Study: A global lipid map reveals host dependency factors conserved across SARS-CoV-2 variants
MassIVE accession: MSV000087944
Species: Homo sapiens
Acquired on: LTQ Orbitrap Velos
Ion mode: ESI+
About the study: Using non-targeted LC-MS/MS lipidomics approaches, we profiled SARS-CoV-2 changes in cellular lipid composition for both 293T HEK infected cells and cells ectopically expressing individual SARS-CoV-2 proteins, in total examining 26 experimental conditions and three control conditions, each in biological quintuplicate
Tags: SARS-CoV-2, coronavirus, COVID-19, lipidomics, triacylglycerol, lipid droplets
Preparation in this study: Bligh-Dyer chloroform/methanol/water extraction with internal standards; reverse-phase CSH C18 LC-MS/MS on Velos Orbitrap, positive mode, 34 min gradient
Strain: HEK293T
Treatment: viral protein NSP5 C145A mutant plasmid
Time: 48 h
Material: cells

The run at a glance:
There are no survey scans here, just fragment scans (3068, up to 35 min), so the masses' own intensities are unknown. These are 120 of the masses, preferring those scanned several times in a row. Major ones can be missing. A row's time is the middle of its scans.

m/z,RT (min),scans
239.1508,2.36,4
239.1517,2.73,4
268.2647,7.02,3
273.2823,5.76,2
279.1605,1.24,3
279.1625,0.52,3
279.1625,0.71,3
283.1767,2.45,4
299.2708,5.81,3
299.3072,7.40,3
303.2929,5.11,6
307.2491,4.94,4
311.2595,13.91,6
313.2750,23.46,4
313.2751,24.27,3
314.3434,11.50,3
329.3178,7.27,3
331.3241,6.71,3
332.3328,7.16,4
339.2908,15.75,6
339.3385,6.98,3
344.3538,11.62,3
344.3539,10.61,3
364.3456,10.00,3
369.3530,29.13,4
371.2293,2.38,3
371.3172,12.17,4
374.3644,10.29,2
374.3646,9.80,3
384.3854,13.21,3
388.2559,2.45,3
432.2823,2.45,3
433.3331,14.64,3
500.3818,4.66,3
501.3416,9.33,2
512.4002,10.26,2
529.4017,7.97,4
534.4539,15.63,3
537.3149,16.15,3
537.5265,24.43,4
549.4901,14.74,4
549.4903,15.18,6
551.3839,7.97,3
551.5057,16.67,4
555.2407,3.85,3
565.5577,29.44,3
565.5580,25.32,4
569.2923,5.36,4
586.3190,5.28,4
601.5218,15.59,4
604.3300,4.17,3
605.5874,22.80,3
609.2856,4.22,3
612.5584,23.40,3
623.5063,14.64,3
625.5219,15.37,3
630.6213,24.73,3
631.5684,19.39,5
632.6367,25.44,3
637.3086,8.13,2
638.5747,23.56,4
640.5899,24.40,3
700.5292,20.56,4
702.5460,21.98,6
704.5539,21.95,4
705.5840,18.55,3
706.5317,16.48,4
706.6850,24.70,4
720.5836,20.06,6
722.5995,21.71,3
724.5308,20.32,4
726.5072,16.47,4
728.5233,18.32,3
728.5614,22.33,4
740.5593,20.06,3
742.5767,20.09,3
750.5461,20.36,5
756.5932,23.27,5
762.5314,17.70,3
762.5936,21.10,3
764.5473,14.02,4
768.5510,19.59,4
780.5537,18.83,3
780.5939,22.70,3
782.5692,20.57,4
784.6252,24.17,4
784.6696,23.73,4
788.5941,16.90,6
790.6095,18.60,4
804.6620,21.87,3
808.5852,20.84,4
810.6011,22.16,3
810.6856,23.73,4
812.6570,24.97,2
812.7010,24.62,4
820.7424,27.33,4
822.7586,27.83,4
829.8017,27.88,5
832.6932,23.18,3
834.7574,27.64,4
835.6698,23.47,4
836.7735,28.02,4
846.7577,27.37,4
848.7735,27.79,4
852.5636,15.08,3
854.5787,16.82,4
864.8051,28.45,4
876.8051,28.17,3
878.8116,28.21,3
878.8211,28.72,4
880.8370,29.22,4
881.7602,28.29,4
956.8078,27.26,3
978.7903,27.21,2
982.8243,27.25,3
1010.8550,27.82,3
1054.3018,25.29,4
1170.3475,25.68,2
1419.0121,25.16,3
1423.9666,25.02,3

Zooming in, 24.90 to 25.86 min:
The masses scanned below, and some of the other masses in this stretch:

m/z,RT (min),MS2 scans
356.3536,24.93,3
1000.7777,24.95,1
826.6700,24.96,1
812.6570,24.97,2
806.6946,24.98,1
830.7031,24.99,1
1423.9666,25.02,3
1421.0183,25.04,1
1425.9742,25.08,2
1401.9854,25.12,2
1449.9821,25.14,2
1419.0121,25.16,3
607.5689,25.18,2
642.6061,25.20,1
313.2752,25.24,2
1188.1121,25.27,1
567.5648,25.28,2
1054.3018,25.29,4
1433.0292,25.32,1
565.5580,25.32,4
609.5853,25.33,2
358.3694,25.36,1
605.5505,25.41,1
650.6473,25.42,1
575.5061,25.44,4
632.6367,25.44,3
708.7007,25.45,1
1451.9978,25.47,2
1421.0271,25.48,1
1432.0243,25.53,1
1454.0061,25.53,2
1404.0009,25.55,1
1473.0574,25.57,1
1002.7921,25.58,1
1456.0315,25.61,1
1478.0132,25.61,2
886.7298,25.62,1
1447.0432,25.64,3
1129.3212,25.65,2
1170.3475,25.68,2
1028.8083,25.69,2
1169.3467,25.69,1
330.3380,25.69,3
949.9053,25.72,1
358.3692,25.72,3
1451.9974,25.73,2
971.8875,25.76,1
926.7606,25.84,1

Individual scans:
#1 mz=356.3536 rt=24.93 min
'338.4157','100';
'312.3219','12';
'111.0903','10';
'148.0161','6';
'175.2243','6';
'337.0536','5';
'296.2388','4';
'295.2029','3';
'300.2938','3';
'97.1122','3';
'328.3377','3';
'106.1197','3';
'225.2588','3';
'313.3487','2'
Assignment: The ion is C22H46NO2+. Some main peaks are unassigned, so the spectrum may be mixed.

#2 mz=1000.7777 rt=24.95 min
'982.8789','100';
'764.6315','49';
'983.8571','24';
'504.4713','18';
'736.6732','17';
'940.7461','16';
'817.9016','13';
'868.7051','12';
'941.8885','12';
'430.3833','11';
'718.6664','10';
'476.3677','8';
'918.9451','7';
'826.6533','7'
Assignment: Best ion formula, uncertain: C60H107NO8P+. A better scan would help confirm this.

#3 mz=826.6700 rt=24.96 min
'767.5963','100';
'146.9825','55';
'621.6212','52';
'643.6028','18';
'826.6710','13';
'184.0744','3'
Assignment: Mass differences fit C3H9N to 767.5963. Peaks explained: 767.5963 C43H85NaO7P+, 621.6212 C41H81O3+, 146.9825 C2H5NaO4P+. Likely formula C46H94NO7P ([M+Na]+, ion C46H94NNaO7P+). (p = 0.78)

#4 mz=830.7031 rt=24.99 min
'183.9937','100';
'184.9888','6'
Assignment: Best ion formula, uncertain: C48H97NO7P+. (p = 0.58)

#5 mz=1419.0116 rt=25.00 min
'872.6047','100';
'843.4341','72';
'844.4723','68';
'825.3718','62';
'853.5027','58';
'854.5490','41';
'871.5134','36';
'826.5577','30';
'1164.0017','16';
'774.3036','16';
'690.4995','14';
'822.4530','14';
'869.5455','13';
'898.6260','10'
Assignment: Best ion formula, uncertain: C77H146NO17P2+. Some main peaks are unassigned, so the spectrum may be mixed.

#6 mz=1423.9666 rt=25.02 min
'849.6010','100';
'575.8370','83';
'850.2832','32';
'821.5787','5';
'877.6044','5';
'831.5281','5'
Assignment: Best ion formula, uncertain: C77H142NaO17P2+. A better scan would help confirm this. Some main peaks are unassigned, so the spectrum may be mixed.

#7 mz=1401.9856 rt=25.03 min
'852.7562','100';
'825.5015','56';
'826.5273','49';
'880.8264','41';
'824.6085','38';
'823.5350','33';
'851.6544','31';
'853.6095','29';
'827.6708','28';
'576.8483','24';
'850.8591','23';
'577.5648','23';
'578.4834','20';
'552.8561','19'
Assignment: Best ion formula, uncertain: C77H143O17P2+. This ion alone may not settle the call. Some main peaks are unassigned, so the spectrum may be mixed.

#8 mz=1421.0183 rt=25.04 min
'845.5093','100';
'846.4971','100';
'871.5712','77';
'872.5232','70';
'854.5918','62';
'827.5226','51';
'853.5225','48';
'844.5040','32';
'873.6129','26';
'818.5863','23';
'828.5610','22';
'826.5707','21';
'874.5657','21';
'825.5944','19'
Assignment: Best ion formula, uncertain: C77H146NO17P2+. What was isolated is the M+2 isotope of that ion.

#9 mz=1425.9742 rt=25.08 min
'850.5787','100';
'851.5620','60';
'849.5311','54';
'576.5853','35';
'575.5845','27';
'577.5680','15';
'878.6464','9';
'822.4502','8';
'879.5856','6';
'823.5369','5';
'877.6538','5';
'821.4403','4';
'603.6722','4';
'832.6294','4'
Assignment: Best ion formula, uncertain: C77H142NaO17P2+. What was isolated is the M+2 isotope of that ion.

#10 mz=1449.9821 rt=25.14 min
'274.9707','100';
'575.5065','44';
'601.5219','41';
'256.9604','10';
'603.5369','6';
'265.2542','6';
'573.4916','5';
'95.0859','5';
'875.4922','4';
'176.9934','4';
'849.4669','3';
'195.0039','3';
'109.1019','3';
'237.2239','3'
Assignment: Fragment formulas: 274.9707 C3H10NaO9P2+, 265.2542 C18H33O+, 256.9604 C3H8NaO8P2+, 95.0859 C7H11+. Best ion formula, uncertain: C79H144NaO17P2+. (p = 0.64)

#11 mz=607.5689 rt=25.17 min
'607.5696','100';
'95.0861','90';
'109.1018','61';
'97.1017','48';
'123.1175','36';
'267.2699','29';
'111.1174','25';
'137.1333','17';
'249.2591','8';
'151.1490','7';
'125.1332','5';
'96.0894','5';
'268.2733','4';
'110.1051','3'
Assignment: Fragment formulas: 267.2699 C18H35O+, 123.1175 C9H15+, 111.1174 C8H15+, 109.1018 C8H13+, 97.1017 C7H13+, 95.0861 C7H11+. The ion is C39H75O4+. (p = 1.00) Likely class: Glycerolipids.

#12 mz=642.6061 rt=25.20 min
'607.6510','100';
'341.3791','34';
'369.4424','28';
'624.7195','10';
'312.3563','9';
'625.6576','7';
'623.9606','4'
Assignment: Best ion formula, uncertain: C39H80NO5+. Some main peaks are unassigned, so the spectrum may be mixed.

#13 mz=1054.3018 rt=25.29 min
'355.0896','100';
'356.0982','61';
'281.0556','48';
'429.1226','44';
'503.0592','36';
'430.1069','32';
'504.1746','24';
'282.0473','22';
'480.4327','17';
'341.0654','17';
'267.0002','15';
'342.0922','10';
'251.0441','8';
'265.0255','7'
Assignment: Likely siloxane background ion. A better scan would help confirm this. (p = 0.93)

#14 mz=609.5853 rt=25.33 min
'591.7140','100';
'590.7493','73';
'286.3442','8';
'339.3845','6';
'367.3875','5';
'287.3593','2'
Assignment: Likely inorganic or metal-containing ion. (p = 0.65)

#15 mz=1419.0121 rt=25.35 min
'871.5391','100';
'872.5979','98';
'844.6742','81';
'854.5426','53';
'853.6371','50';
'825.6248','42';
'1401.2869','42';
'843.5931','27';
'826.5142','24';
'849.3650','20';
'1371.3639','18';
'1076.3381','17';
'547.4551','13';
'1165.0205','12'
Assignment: Best ion formula, uncertain: C77H146NO17P2+. Some main peaks are unassigned, so the spectrum may be mixed.

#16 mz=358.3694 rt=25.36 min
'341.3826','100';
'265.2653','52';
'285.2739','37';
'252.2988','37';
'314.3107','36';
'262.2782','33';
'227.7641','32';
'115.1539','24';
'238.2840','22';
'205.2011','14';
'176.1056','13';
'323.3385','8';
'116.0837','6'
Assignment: Best ion formula, uncertain: C22H48NO2+. Some main peaks are unassigned, so the spectrum may be mixed.

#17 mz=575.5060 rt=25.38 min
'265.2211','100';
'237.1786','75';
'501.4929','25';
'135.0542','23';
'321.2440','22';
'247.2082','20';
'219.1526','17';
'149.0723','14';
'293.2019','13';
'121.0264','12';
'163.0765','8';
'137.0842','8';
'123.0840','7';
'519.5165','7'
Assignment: Peaks explained: 519.5165 C35H67O2+, 321.2440 C20H33O3+, 163.0765 C10H11O2+. Best ion formula, uncertain: C37H67O4+. Some main peaks are unassigned, so the spectrum may be mixed.

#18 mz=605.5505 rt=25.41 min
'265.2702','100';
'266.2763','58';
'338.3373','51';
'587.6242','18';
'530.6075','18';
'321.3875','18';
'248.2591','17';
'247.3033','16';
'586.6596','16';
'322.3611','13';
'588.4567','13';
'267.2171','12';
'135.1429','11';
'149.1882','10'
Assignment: Best ion formula, uncertain: C37H74NaO4+. This ion alone may not settle the call.

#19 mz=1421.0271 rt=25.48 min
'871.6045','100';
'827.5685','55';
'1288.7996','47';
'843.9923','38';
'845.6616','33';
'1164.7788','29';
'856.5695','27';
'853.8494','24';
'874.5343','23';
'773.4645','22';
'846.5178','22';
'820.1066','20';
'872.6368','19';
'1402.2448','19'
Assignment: Best ion formula, uncertain: C77H148NO17P2+. A better scan would help confirm this. Some main peaks are unassigned, so the spectrum may be mixed.

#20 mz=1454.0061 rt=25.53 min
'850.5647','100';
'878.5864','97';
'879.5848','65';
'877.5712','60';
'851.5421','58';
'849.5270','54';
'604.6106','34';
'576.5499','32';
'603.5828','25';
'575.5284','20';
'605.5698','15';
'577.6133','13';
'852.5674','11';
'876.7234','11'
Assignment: Best ion formula, uncertain: C79H146NaO17P2+. What was isolated is the M+2 isotope of that ion.

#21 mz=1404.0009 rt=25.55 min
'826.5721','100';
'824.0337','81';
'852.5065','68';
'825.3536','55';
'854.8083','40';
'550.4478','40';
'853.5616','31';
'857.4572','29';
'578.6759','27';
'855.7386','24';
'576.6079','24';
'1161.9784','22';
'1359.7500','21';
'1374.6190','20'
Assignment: Best ion formula, uncertain: C77H145O17P2+. This ion alone may not settle the call. Some main peaks are unassigned, so the spectrum may be mixed.

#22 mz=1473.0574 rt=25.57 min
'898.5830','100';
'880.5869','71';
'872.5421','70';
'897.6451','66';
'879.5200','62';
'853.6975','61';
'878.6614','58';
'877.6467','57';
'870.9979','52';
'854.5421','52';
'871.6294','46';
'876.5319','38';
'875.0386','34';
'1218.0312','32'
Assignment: Best ion formula, uncertain: C81H152NO17P2+. Some main peaks are unassigned, so the spectrum may be mixed.

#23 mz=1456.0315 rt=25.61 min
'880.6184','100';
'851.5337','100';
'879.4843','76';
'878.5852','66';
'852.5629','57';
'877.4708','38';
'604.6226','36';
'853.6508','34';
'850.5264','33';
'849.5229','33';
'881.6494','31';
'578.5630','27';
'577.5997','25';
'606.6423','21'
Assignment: Best ion formula, uncertain: C81H149O17P2+. This ion alone may not settle the call. Some main peaks are unassigned, so the spectrum may be mixed.

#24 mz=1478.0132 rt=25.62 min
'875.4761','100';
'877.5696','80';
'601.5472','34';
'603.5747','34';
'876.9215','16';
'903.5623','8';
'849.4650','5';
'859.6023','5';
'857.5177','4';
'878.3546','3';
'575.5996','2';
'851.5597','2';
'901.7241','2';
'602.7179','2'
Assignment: Best ion formula, uncertain: C81H148NaO17P2+. A better scan would help confirm this. Some main peaks are unassigned, so the spectrum may be mixed.

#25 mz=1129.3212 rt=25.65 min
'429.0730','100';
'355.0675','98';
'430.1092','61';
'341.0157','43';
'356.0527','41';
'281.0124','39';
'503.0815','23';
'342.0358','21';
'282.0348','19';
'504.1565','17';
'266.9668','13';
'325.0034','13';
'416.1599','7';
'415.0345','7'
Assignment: Likely siloxane background ion. A better scan would help confirm this. (p = 0.93)

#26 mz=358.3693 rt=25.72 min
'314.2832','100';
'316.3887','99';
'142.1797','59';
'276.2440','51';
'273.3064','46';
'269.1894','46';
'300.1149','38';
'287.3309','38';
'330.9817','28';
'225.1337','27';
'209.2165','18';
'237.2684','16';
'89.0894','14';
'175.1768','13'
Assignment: Best ion formula, uncertain: C22H48NO2+. Some main peaks are unassigned, so the spectrum may be mixed.

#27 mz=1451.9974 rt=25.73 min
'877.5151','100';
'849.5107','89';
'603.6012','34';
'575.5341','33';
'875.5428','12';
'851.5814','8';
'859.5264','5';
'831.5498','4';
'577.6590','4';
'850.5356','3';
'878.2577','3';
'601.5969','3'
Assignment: Best ion formula, uncertain: C79H146NaO17P2+. A better scan would help confirm this. Some main peaks are unassigned, so the spectrum may be mixed.

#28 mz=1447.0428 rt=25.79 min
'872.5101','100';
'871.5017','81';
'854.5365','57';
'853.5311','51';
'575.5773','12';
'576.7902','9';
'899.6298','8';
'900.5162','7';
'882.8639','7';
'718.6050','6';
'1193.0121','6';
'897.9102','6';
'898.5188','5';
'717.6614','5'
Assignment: Best ion formula, uncertain: C79H150NO17P2+. Some main peaks are unassigned, so the spectrum may be mixed.

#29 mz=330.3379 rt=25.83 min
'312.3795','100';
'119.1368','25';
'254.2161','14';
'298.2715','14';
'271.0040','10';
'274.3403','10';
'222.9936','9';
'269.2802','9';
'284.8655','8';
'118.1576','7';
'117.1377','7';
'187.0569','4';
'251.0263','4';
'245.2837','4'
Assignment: Best ion formula, uncertain: C20H44NO2+. Some main peaks are unassigned, so the spectrum may be mixed.

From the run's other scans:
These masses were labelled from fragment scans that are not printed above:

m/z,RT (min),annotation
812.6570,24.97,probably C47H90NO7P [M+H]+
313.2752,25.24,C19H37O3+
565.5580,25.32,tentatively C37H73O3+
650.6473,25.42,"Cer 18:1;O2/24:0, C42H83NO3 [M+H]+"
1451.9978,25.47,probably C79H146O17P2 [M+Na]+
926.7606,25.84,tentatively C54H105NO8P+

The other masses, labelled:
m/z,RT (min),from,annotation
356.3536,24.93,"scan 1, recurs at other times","probably C22H46NO2+ (the spectrum may be mixed) (perhaps background, or a peak's tail)"
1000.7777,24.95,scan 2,tentatively C60H107NO8P+
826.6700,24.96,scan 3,probably C46H94NO7P [M+Na]+
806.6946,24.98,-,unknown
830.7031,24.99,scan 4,tentatively C48H97NO7P+
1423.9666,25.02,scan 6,tentatively C77H142NaO17P2+ (the spectrum may be mixed)
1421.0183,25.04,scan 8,perhaps an isotope peak of C77H146NO17P2+
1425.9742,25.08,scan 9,perhaps an isotope peak of C77H142NaO17P2+
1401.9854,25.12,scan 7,tentatively C77H143O17P2+ (the spectrum may be mixed)
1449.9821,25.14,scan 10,tentatively C79H144NaO17P2+
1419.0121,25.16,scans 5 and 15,tentatively C77H146NO17P2+ (the spectrum may be mixed)
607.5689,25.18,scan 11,C39H75O4+
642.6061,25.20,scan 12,tentatively C39H80NO5+ (the spectrum may be mixed)
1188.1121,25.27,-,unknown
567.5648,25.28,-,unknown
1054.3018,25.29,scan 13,probably a siloxane background ion
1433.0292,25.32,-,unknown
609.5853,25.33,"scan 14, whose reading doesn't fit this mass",unknown
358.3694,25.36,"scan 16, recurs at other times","tentatively C22H48NO2+ (the spectrum may be mixed) (perhaps background, or a peak's tail)"
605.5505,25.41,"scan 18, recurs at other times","tentatively C37H74NaO4+ (perhaps background, or a peak's tail)"
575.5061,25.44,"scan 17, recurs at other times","tentatively C37H67O4+ (the spectrum may be mixed) (perhaps background, or a peak's tail)"
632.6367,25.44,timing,probably [M+H-H2O]+ of the molecule that gives 650.6473 (Cer 18:1;O2/24:0)
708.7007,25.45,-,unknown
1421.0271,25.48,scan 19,tentatively C77H148NO17P2+ (the spectrum may be mixed)
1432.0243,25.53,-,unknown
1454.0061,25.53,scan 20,perhaps an isotope peak of C79H146NaO17P2+
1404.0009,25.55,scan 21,tentatively C77H145O17P2+ (the spectrum may be mixed)
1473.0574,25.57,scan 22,tentatively C81H152NO17P2+ (the spectrum may be mixed)
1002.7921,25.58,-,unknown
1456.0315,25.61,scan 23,tentatively C81H149O17P2+ (the spectrum may be mixed)
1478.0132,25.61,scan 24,tentatively C81H148NaO17P2+ (the spectrum may be mixed)
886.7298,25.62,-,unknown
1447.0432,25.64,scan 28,tentatively C79H150NO17P2+ (the spectrum may be mixed)
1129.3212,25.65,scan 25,probably a siloxane background ion
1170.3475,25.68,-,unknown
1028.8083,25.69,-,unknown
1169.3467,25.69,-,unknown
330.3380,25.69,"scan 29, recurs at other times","tentatively C20H44NO2+ (the spectrum may be mixed) (perhaps background, or a peak's tail)"
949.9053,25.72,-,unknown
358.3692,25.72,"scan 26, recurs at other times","tentatively C22H48NO2+ (the spectrum may be mixed) (perhaps background, or a peak's tail)"
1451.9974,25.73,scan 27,tentatively C79H146NaO17P2+ (the spectrum may be mixed)
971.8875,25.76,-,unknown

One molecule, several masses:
- At 25.42 min, 2 masses probably come from one molecule, Cer 18:1;O2/24:0 (C42H83NO3): 650.6473 [M+H]+ and 632.6367 [M+H-H2O]+.